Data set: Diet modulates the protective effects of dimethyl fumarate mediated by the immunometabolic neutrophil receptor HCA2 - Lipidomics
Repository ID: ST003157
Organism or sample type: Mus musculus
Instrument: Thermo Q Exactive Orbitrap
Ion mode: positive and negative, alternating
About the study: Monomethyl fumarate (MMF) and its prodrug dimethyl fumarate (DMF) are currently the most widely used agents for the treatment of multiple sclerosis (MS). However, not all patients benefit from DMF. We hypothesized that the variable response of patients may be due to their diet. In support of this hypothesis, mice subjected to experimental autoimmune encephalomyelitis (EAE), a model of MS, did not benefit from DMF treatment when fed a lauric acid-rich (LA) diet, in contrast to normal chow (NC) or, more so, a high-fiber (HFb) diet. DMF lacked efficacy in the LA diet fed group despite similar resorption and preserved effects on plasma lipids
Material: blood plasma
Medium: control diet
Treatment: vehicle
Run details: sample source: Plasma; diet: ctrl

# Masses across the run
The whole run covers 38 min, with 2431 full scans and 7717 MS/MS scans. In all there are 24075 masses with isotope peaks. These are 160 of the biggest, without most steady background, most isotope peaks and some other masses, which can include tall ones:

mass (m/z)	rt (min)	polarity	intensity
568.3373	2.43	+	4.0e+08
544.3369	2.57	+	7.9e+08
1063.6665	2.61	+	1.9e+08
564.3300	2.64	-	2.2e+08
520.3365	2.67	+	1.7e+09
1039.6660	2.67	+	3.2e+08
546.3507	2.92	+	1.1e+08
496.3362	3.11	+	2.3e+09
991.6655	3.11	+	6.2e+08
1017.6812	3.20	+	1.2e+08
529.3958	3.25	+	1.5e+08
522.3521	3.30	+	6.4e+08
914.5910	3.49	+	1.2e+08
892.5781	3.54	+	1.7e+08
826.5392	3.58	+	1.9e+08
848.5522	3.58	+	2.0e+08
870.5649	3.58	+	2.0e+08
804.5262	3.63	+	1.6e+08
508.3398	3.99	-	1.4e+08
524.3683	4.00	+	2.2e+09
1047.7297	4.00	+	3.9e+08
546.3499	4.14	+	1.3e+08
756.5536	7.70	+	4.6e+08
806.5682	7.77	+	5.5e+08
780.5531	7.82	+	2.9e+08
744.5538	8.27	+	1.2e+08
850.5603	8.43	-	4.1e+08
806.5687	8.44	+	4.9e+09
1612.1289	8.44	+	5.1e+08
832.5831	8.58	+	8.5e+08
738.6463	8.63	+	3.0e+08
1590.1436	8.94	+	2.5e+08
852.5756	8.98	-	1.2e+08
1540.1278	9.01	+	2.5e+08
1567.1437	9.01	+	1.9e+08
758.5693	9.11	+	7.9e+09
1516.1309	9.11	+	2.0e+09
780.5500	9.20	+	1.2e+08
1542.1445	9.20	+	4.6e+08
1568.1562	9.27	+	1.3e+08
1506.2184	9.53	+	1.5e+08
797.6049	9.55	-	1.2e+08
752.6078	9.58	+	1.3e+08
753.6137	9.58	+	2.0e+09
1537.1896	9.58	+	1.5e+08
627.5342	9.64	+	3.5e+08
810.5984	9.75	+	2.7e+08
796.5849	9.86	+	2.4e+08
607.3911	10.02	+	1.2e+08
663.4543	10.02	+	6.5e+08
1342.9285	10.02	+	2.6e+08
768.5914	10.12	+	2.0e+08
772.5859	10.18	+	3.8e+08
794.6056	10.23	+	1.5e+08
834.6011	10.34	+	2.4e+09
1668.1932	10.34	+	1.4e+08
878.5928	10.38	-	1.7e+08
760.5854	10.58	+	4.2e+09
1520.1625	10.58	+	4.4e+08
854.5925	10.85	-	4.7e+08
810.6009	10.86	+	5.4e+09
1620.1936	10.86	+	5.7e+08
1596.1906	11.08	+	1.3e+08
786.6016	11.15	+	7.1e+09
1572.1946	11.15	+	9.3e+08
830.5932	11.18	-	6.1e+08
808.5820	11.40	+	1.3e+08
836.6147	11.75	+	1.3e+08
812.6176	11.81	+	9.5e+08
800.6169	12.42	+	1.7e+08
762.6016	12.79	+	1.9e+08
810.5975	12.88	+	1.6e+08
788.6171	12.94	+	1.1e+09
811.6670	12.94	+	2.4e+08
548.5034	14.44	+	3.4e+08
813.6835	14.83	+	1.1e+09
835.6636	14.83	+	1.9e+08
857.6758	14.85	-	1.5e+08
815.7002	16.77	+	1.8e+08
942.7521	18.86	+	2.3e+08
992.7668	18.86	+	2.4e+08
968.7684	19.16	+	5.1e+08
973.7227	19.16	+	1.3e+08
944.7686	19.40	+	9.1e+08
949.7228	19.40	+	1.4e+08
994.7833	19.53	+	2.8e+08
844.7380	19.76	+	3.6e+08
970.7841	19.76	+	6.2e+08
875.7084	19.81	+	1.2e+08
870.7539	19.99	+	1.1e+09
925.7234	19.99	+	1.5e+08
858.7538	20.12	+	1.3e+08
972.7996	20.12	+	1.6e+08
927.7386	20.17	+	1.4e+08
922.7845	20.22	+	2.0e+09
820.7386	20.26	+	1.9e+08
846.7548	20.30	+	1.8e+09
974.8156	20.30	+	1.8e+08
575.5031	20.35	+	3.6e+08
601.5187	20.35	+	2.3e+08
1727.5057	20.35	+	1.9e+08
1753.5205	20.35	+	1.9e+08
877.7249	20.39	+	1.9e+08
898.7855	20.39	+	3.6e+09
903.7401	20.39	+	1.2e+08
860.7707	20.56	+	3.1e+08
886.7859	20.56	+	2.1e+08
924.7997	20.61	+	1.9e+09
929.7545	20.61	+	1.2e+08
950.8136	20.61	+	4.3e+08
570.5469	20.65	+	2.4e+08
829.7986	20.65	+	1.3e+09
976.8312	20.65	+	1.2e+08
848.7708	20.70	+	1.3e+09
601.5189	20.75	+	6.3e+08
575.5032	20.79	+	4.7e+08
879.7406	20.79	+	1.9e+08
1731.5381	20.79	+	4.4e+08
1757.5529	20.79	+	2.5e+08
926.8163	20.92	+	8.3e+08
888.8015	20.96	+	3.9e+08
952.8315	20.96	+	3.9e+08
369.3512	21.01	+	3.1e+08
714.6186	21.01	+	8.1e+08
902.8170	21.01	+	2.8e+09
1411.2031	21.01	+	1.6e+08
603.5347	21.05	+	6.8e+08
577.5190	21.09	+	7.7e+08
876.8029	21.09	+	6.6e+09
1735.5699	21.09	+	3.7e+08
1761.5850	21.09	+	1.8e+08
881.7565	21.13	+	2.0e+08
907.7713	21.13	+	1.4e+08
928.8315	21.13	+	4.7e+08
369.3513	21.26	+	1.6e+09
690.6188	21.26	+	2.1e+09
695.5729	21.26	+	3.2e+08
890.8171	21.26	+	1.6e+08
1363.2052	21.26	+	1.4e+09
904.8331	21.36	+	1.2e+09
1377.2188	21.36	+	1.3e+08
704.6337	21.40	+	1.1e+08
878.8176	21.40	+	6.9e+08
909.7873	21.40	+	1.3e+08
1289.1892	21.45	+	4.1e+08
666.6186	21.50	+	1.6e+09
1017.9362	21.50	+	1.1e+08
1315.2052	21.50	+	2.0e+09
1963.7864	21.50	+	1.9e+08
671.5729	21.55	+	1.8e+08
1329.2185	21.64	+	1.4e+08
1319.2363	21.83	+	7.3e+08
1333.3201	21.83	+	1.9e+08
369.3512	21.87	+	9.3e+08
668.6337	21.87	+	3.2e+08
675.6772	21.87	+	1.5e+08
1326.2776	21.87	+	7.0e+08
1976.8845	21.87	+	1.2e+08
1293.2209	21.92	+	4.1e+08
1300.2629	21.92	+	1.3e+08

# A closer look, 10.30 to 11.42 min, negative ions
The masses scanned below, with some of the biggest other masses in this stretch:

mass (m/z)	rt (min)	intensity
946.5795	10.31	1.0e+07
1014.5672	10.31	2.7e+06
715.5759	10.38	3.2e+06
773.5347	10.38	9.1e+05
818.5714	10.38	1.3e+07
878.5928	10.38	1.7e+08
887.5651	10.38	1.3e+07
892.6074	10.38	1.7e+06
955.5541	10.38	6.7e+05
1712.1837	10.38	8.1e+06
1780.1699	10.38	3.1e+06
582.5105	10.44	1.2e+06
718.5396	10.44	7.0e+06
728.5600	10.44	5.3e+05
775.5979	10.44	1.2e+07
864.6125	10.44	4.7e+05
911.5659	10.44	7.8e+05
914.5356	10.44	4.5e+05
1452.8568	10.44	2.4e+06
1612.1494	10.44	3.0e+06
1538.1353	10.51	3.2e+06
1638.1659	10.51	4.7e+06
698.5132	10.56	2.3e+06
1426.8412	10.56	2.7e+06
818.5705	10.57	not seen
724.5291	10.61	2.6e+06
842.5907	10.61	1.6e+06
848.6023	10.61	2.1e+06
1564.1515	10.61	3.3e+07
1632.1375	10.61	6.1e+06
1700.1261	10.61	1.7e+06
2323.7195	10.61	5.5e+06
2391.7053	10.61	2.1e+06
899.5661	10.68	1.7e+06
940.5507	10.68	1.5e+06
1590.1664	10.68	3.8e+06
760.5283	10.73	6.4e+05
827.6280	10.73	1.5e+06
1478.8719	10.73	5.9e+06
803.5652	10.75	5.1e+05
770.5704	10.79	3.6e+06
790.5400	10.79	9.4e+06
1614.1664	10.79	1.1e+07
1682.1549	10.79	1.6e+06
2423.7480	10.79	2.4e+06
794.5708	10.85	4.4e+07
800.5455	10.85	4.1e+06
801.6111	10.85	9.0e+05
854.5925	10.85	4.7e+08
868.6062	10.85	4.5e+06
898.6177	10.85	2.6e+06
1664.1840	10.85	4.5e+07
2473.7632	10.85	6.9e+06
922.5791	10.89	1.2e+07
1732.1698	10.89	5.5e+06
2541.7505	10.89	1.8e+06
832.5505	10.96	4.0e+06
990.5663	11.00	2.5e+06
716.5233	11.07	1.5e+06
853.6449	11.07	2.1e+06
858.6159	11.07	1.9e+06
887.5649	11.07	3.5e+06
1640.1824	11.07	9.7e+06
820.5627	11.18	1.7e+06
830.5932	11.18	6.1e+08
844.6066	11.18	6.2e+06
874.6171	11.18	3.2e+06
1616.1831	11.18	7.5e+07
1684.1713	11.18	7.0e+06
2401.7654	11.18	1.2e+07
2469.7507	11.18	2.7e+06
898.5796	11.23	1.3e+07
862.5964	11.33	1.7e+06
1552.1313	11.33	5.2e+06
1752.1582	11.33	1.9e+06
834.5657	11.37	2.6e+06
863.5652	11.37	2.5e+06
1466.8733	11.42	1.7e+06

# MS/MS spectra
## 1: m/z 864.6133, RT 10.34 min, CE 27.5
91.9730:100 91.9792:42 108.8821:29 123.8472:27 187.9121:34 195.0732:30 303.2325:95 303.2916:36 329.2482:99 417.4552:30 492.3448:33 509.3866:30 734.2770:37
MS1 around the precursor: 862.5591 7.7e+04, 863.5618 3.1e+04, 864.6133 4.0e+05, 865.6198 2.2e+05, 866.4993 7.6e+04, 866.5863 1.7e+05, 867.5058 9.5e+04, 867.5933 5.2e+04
Ion formula probably C49H87NO9P-.

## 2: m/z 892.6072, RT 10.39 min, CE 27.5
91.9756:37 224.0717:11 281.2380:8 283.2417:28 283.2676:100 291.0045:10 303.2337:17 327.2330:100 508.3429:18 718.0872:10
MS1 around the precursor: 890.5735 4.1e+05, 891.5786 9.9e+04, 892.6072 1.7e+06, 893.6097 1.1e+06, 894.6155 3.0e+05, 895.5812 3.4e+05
Lipid PC 40:6 (C48H84NO8P, [M+CH3COO]-); chains and positions are not fixed.
Peaks:
  m/z 283.2417 C21H31-
  m/z 283.2676 C18H35O2-
  m/z 303.2337 C20H31O2-

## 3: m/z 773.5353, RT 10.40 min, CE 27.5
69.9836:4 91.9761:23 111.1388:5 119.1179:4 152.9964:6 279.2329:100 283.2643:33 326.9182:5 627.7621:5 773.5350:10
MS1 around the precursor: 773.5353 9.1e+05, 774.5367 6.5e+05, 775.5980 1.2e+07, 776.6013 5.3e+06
Level 3: PG 18:0_18:2 | C42H79O10P | [M-H]-.
Peaks:
  m/z 152.9964 C3H6O5P-
  m/z 279.2329 C18H31O2-
  m/z 283.2643 C18H35O2-
  m/z 773.5350 C42H78O10P- precursor

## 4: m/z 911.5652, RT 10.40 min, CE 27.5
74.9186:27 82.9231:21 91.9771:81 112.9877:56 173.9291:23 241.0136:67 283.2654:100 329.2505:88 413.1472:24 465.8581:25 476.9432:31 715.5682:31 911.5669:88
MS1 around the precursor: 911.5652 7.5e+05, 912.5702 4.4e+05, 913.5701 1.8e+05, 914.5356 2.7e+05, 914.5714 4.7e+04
The fragments point to phosphatidylinositol: PI 18:0_22:5, C49H85O13P, [M-H]-.
Peaks:
  m/z 112.9877 C4HO4-
  m/z 283.2654 C18H35O2-
  m/z 329.2505 C22H33O2-
  m/z 911.5669 C49H84O13P- precursor

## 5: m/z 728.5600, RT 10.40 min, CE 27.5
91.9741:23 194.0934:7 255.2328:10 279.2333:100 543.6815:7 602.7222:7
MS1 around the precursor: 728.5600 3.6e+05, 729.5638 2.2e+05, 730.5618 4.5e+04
C41H79NO7P-; most likely C41H80NO7P as [M-H]-. No structure assigned. Likely class: Glycerophospholipids.
Peaks:
  m/z 255.2328 C16H31O2-
  m/z 279.2333 C18H31O2-

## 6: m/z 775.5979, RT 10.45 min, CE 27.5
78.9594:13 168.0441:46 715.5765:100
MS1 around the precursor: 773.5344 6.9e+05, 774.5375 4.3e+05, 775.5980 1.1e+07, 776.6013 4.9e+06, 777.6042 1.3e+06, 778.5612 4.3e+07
Fragments are those of a sphingomyelin. Mass fits SM 36:1;O2, C41H83N2O6P, as [M+HCOO]-.
Peaks:
  m/z 78.9594 O3P-
  m/z 168.0441 C4H11NO4P-
  m/z 715.5765 C40H80N2O6P- (C2H4O2 lost)

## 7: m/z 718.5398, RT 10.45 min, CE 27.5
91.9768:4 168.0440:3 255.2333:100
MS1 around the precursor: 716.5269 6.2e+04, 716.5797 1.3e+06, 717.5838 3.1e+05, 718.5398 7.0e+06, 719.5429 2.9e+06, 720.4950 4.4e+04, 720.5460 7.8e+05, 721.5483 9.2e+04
Composition C39H77NO8P-; not identified further. Likely class: Glycerophospholipids.
Peaks:
  m/z 255.2333 C16H31O2-

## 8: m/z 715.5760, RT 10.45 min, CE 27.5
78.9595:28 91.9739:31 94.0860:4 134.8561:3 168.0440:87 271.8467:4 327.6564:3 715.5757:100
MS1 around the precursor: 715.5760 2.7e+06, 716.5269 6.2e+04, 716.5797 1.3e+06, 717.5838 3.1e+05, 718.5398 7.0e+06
Comes out with scan 6, which has this ion among its fragments, so it may be a piece broken off in the ion source. Without that clue: Probably SM 35:1;O2, C40H81N2O6P, as [M-H]-.
Peaks:
  m/z 78.9595 O3P-
  m/z 168.0440 C4H11NO4P-
  m/z 715.5757 C40H80N2O6P- precursor

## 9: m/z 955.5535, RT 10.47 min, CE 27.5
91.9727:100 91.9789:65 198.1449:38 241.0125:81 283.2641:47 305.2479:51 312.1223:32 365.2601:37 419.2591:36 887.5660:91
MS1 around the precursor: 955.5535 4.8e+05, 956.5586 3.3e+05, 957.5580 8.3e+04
Ion formula probably C50H84O15P-.
Peaks:
  m/z 241.0125 C6H10O8P-
  m/z 283.2641 C18H35O2-
  m/z 305.2479 C20H33O2-

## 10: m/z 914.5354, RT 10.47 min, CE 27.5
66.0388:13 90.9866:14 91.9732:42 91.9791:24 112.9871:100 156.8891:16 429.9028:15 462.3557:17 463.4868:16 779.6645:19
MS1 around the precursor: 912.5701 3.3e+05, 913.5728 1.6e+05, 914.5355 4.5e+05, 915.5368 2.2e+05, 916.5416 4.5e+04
Ion formula probably C45H80F3NO12P-. This ion alone may not settle the call. Much of the strong signal is not assigned to this ion.

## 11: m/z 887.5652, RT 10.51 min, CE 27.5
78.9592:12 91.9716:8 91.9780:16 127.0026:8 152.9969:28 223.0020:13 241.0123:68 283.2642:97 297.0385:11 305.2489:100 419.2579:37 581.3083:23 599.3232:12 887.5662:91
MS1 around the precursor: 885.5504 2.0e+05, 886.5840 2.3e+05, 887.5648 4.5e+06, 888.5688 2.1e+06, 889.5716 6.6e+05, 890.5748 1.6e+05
Level 3: PI 18:0_20:3 | C47H85O13P | [M-H]-.
Peaks:
  m/z 78.9592 O3P-
  m/z 152.9969 C3H6O5P-
  m/z 223.0020 C6H8O7P-
  m/z 241.0123 C6H10O8P-
  m/z 283.2642 C18H35O2-
  m/z 297.0385 C9H14O9P-
  m/z 305.2489 C20H33O2-
  m/z 581.3083 C27H50O11P-
  m/z 599.3232 C27H52O12P-
  m/z 887.5662 C47H84O13P- precursor

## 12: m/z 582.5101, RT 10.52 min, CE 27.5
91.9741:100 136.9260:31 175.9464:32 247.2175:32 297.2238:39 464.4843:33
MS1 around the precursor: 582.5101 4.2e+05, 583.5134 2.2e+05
Ion formula probably C35H68NO5-.
Peaks:
  m/z 297.2238 C21H29O-
  m/z 464.4843 C31H62NO-

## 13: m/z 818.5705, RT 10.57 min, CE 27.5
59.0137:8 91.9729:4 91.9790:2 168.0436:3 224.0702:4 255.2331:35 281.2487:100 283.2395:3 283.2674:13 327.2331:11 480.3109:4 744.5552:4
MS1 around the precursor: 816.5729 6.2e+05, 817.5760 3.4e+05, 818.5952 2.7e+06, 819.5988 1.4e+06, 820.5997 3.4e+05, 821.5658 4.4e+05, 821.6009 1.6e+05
C47H81NO8P-; most likely C47H82NO8P as [M-H]-. No structure assigned. Likely class: Glycerophospholipids.
Peaks:
  m/z 59.0137 C2H3O2-
  m/z 255.2331 C16H31O2-
  m/z 281.2487 C18H33O2-
  m/z 283.2674 C18H35O2-
Ranked candidates for C47H82NO8P [M-H]-:
  CCCCCC=CCC=CCC=CCC=CCC=CCCC(=O)OCC(COP(=O)(O)OCCN(C)C)OC(=O)CCCCCCCC=CCCCCCCCC: 10%
  CCC=CCC=CCC=CCC=CCC=CCC=CCCC(=O)OC(COC(=O)CCCCCCCCCCCCCCCCC)COP(=O)(O)OCCN(C)C: 8%
  none of these: 82%

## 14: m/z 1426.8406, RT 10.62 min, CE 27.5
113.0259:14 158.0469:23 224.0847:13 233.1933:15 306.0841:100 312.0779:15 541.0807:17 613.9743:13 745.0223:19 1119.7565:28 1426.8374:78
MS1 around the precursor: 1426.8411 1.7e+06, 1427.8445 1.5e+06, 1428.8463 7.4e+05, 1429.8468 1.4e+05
Ion formula probably C69H124N3O27-.
Peaks:
  m/z 113.0259 C5H5O3-
  m/z 158.0469 C6H8NO4-
  m/z 224.0847 C13H10N3O-
  m/z 233.1933 C16H25O-
  m/z 306.0841 C11H16NO9-
  m/z 312.0779 C19H10N3O2-
  m/z 1426.8374 C69H124N3O27- precursor
Ranked candidates for C69H125N3O27 [M-H]-:
  CCCCCCCCCCCCCC=CC(O)C(COC1OC(CO)C(OC2OC(CO)C(OC3OC(CO)C(O)C(O)C3NC(C)=O)C(OC3(C(=O)O)CC(O)C(NC(=O)CO)C(C(O)C(O)CO)O3)C2O)C(O)C1O)NC(=O)CCCCCCCCCCCCCCCCCCC: 22%
  none of these: 78%

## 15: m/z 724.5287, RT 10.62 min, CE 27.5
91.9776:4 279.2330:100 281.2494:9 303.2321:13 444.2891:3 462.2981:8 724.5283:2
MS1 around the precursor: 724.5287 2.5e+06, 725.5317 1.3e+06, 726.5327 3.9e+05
C41H75NO7P-; most likely C41H76NO7P as [M-H]-. No structure assigned. Likely class: Glycerophospholipids.
Peaks:
  m/z 279.2330 C18H31O2-
  m/z 281.2494 C18H33O2-
  m/z 303.2321 C20H31O2-
  m/z 462.2981 C23H45NO6P-
  m/z 724.5283 C41H75NO7P- precursor

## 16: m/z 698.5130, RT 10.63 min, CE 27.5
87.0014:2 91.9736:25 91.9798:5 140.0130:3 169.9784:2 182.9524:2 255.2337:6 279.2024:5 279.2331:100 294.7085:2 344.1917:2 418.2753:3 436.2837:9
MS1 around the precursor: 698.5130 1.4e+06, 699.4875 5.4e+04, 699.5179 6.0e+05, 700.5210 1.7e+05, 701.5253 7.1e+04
C39H73NO7P-; most likely C39H74NO7P as [M-H]-. No structure assigned. Likely class: Glycerophospholipids.
Peaks:
  m/z 255.2337 C16H31O2-
  m/z 279.2331 C18H31O2-
  m/z 436.2837 C21H43NO6P-

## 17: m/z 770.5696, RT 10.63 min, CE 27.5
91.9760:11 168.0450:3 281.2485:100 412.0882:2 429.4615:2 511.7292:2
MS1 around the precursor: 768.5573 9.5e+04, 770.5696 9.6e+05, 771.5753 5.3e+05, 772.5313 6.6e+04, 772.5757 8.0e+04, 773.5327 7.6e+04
C43H81NO8P-; most likely C43H82NO8P as [M-H]-. No structure assigned. Likely class: Glycerophospholipids.
Peaks:
  m/z 281.2485 C18H33O2-
Ranked candidates for C43H82NO8P [M-H]-:
  PE-NMe2(18:1(11Z)/18:1(9Z)), CCCCCCC=CCCCCCCCCCC(=O)OCC(COP(=O)(O)OCCN(C)C)OC(=O)CCCCCCCC=CCCCCCCCC: 11%
  none of these: 89%

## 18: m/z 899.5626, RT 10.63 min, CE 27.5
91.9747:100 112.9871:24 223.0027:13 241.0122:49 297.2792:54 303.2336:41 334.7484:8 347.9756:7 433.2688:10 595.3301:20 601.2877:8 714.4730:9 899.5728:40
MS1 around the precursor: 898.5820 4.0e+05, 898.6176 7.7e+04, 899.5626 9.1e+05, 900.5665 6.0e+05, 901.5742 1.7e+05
[M-H]- of PI 19:0_20:4, C48H85O13P (rule-based lipid annotation).
Peaks:
  m/z 112.9871 C4HO4-
  m/z 241.0122 C6H10O8P-
  m/z 297.2792 C19H37O2-
  m/z 303.2336 C20H31O2-
  m/z 595.3301 C28H52O11P-
  m/z 899.5728 C48H84O13P- precursor

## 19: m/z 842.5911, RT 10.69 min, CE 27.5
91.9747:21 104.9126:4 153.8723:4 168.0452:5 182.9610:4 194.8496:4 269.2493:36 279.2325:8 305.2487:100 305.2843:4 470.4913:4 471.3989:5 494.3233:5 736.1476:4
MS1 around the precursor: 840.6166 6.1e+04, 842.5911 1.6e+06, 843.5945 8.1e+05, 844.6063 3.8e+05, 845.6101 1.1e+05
Ion formula probably C46H85NO10P-.
Peaks:
  m/z 168.0452 C11H6NO-
  m/z 269.2493 C17H33O2-
  m/z 279.2325 C18H31O2-
  m/z 305.2487 C20H33O2-
  m/z 305.2843 C21H37O-
  m/z 471.3989 C28H56O3P-
  m/z 494.3233 C24H49NO7P-

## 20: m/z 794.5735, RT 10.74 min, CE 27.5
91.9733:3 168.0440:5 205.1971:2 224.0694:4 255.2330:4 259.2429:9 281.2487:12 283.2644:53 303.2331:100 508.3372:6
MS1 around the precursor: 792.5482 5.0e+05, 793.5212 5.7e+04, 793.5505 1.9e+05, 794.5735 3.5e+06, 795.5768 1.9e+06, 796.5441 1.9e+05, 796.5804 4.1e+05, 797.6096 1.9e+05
C45H81NO8P-; most likely C45H82NO8P as [M-H]-. No structure assigned. Likely class: Glycerophospholipids.
Peaks:
  m/z 168.0440 C4H11NO4P-
  m/z 255.2330 C16H31O2-
  m/z 259.2429 C19H31-
  m/z 281.2487 C18H33O2-
  m/z 283.2644 C18H35O2-
  m/z 303.2331 C20H31O2-

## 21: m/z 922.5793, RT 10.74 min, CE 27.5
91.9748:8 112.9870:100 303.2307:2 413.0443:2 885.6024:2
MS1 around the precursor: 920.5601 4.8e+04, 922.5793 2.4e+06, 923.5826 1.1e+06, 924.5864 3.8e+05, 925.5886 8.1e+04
Composition C48H86NNaO12P-; not identified further. This ion alone may not settle the call.
Peaks:
  m/z 112.9870 C2H2NaO4-

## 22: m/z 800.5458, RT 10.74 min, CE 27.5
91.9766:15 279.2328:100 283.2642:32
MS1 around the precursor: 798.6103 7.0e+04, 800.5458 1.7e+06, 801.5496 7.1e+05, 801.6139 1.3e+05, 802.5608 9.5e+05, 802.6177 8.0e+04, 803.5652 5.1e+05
A weak lead: PE 36:3, C41H76NO8P, [M+CH3COO]-. This ion alone may not settle the call.
Peaks:
  m/z 279.2328 C18H31O2-
  m/z 283.2642 C18H35O2-

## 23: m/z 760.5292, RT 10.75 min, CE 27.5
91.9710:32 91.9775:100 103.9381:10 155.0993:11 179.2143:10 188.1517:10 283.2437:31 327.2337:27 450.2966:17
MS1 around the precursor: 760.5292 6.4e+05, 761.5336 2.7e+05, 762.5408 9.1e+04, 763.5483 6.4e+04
Ion formula probably C44H75NO7P-. Much of the strong signal is not assigned to this ion.

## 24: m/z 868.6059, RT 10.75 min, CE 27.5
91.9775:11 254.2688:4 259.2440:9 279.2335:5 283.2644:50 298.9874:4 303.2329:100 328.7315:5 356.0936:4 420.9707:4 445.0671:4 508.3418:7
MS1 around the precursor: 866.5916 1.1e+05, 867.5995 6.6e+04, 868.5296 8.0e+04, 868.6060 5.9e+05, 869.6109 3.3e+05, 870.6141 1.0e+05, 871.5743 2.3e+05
C48H87NO10P-; most likely C47H86NO8P as [M+HCOO]-. No structure assigned. Likely class: Glycerophospholipids.
Peaks:
  m/z 259.2440 C19H31-
  m/z 279.2335 C18H31O2-
  m/z 283.2644 C18H35O2-
  m/z 303.2329 C20H31O2-
  m/z 508.3418 C25H51NO7P-

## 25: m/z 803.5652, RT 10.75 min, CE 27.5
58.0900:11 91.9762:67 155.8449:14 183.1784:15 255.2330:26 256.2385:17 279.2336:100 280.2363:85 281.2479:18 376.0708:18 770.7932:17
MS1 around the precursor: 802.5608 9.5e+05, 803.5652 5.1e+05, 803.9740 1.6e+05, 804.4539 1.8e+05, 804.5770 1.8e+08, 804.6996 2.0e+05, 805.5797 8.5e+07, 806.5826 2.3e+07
Ion formula probably C43H81NO10P-. The selected precursor is its M+1 isotope peak.

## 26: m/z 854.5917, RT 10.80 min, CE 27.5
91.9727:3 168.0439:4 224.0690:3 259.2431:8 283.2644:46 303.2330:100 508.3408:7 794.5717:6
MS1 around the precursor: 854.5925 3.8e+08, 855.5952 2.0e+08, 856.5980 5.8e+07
Lipid: PC 18:0_20:4 (C46H84NO8P, [M+HCOO]-). Chain lengths come from the fragments; sn-positions and double-bond positions are open.
Peaks:
  m/z 168.0439 C4H11NO4P-
  m/z 259.2431 C19H31-
  m/z 283.2644 C18H35O2-
  m/z 303.2330 C20H31O2-
  m/z 508.3408 C25H51NO7P-
  m/z 794.5717 C45H81NO8P- (C2H4O2 lost)

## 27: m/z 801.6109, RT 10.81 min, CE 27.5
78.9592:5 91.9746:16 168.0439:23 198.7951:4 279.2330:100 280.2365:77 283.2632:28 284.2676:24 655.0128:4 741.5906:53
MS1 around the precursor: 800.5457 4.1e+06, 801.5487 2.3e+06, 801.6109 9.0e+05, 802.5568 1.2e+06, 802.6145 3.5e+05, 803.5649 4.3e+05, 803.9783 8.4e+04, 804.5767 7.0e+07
C44H86N2O8P-; most likely C43H85N2O6P as [M+HCOO]-. No structure assigned. Likely class: Sphingolipids.
Peaks:
  m/z 78.9592 O3P-
  m/z 168.0439 C4H11NO4P-
  m/z 279.2330 C18H31O2-
  m/z 283.2632 C18H35O2-
  m/z 741.5906 C42H82N2O6P- (C2H4O2 lost)

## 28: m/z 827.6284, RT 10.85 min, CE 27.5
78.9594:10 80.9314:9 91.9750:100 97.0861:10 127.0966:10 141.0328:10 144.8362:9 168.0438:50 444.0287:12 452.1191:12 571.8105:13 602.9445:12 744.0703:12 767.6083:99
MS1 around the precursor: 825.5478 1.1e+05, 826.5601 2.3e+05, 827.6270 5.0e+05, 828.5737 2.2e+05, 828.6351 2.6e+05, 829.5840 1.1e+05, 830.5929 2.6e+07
SM 40:3;O2, C45H87N2O6P, [M+HCOO]-; sphingomyelin by its class-specific fragments.
Peaks:
  m/z 78.9594 O3P-
  m/z 141.0328 C3H10O4P-
  m/z 168.0438 C4H11NO4P-
  m/z 767.6083 C44H84N2O6P- (C2H4O2 lost)

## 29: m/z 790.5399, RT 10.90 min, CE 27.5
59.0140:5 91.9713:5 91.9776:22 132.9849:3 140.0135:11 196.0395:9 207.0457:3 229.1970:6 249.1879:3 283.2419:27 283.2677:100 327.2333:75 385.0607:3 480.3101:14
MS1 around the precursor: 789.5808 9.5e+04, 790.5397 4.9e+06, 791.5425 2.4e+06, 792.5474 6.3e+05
Level 3: PE 18:0_22:6 | C45H78NO8P | [M-H]-. Double-bond positions are not determined.
Peaks:
  m/z 59.0140 C2H3O2-
  m/z 229.1970 C17H25-
  m/z 283.2419 C21H31-

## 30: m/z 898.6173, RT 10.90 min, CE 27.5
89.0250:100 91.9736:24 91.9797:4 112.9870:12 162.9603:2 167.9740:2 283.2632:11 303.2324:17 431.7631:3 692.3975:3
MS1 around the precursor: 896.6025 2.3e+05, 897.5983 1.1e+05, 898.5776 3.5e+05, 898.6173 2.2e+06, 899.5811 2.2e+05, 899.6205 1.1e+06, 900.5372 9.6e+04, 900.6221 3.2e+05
Ion formula probably C49H89NO11P-. This ion alone may not settle the call.
Peaks:
  m/z 89.0250 C3H5O3-
  m/z 283.2632 C18H35O2-
  m/z 303.2324 C20H31O2-

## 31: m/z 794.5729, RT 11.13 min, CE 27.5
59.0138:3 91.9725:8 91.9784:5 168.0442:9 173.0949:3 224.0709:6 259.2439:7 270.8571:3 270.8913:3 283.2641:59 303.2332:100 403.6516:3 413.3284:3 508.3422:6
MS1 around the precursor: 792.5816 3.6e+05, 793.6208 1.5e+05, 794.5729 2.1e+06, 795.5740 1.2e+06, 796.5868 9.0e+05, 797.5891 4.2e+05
C45H81NO8P-; most likely C45H82NO8P as [M-H]-. No structure assigned. Likely class: Glycerophospholipids.
Peaks:
  m/z 168.0442 C4H11NO4P-
  m/z 259.2439 C19H31-
  m/z 283.2641 C18H35O2-
  m/z 303.2332 C20H31O2-
  m/z 508.3422 C25H51NO7P-

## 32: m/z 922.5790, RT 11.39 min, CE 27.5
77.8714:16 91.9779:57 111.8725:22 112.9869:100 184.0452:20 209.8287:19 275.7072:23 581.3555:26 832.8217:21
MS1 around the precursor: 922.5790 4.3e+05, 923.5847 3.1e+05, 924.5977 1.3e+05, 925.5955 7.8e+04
This mass peaks at the same time as that of scan 26, and together they fit one molecule, C46H84NO8P, as [M+HCOO]- there and [M+HCOO+HCOONa]- here. Going by this scan only: Ion formula probably C50H85NO12P-. A better scan would help confirm this. Much of the strong signal is not assigned to this ion.

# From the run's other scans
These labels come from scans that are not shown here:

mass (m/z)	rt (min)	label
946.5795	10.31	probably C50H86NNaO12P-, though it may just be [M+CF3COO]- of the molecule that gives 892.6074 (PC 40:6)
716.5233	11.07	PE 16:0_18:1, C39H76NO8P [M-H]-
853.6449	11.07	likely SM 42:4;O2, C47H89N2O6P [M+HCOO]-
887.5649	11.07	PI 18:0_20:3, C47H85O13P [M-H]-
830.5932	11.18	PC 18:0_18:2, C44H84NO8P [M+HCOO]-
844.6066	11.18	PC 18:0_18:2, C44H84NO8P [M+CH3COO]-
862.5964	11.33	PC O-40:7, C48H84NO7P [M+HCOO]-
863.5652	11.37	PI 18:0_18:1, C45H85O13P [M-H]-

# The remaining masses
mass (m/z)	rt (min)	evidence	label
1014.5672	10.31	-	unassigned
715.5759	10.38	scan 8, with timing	likely SM 35:1;O2, C40H81N2O6P [M-H]-, though it may just be an in-source fragment of the molecule that gives 775.5979 (SM 36:1;O2)
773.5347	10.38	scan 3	PG 18:0_18:2 or its isomer BMP, C42H79O10P [M-H]-
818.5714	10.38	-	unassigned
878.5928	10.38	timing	probably [M+HCOO]- of the molecule that gives 892.6074 (PC 40:6)
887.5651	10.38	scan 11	PI 18:0_20:3, C47H85O13P [M-H]-
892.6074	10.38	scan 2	PC 40:6, C48H84NO8P [M+CH3COO]-
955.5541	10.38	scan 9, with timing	tentatively C50H84O15P-, though it may just be [M-H+HCOONa]- of the molecule that gives 887.5651 (PI 18:0_20:3)
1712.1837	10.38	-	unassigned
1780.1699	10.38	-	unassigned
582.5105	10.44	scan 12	tentatively C35H68NO5-
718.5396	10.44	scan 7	C39H77NO8P-
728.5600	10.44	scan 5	probably C41H80NO7P [M-H]-
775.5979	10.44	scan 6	SM 36:1;O2, C41H83N2O6P [M+HCOO]-
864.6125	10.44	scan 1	tentatively C49H87NO9P-
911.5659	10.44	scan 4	PI 18:0_22:5, C49H85O13P [M-H]-
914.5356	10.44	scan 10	tentatively C45H80F3NO12P- (the spectrum may be mixed)
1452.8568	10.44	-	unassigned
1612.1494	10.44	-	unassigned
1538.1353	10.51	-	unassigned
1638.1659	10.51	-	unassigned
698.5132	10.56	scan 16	probably C39H74NO7P [M-H]-
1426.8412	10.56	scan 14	tentatively C69H124N3O27-
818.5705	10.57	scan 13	probably C47H82NO8P [M-H]- (not in the survey scan, so doubtful)
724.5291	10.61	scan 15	probably C41H76NO7P [M-H]-
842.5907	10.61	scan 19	tentatively C46H85NO10P-
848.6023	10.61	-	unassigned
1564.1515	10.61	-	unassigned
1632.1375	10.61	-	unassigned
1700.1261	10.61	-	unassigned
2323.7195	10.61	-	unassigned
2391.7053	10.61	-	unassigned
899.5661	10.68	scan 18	PI 19:0_20:4, C48H85O13P [M-H]-
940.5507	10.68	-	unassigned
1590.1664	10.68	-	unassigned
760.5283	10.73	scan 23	tentatively C44H75NO7P- (the spectrum may be mixed)
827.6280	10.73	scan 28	SM 40:3;O2, C45H87N2O6P [M+HCOO]-
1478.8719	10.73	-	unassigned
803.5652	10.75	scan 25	perhaps an isotope peak of C43H81NO10P-
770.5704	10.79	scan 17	probably C43H82NO8P [M-H]-
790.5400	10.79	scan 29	PE 18:0_22:6, C45H78NO8P [M-H]-
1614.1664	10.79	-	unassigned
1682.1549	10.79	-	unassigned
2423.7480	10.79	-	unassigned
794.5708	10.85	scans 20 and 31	probably C45H82NO8P [M-H]-
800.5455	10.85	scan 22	tentatively PE 36:3, C41H76NO8P [M+CH3COO]-
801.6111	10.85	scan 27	probably C43H85N2O6P [M+HCOO]-
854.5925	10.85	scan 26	PC 18:0_20:4, C46H84NO8P [M+HCOO]-
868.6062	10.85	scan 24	probably C47H86NO8P [M+HCOO]-
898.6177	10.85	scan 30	tentatively C49H89NO11P-
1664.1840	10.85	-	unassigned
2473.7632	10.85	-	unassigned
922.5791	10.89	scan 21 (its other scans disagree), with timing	probably [M+HCOO+HCOONa]- of the molecule that gives 854.5925 (PC 18:0_20:4)
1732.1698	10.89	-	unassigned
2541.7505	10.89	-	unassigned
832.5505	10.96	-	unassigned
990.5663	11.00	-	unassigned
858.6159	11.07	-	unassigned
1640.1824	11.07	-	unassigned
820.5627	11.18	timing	probably [M+Cl]- of the molecule that gives 830.5932 (PC 18:0_18:2)
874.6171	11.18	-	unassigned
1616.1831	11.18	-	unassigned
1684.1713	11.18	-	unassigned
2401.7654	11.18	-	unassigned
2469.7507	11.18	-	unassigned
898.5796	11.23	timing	probably [M+HCOO+HCOONa]- of the molecule that gives 830.5932 (PC 18:0_18:2)
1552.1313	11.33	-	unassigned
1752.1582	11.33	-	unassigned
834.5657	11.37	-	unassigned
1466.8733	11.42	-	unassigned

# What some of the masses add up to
- At 10.38 min, 2 masses probably come from one molecule, PC 40:6 (C48H84NO8P): 892.6074 [M+CH3COO]- and 878.5928 [M+HCOO]-.
- At 10.85 min, 2 masses probably come from one molecule, PC 18:0_20:4 (C46H84NO8P): 854.5925 [M+HCOO]- and 922.5791 [M+HCOO+HCOONa]-.
- At 11.18 min, 3 masses probably come from one molecule, PC 18:0_18:2 (C44H84NO8P): 830.5932 [M+HCOO]-, 820.5627 [M+Cl]- and 898.5796 [M+HCOO+HCOONa]-.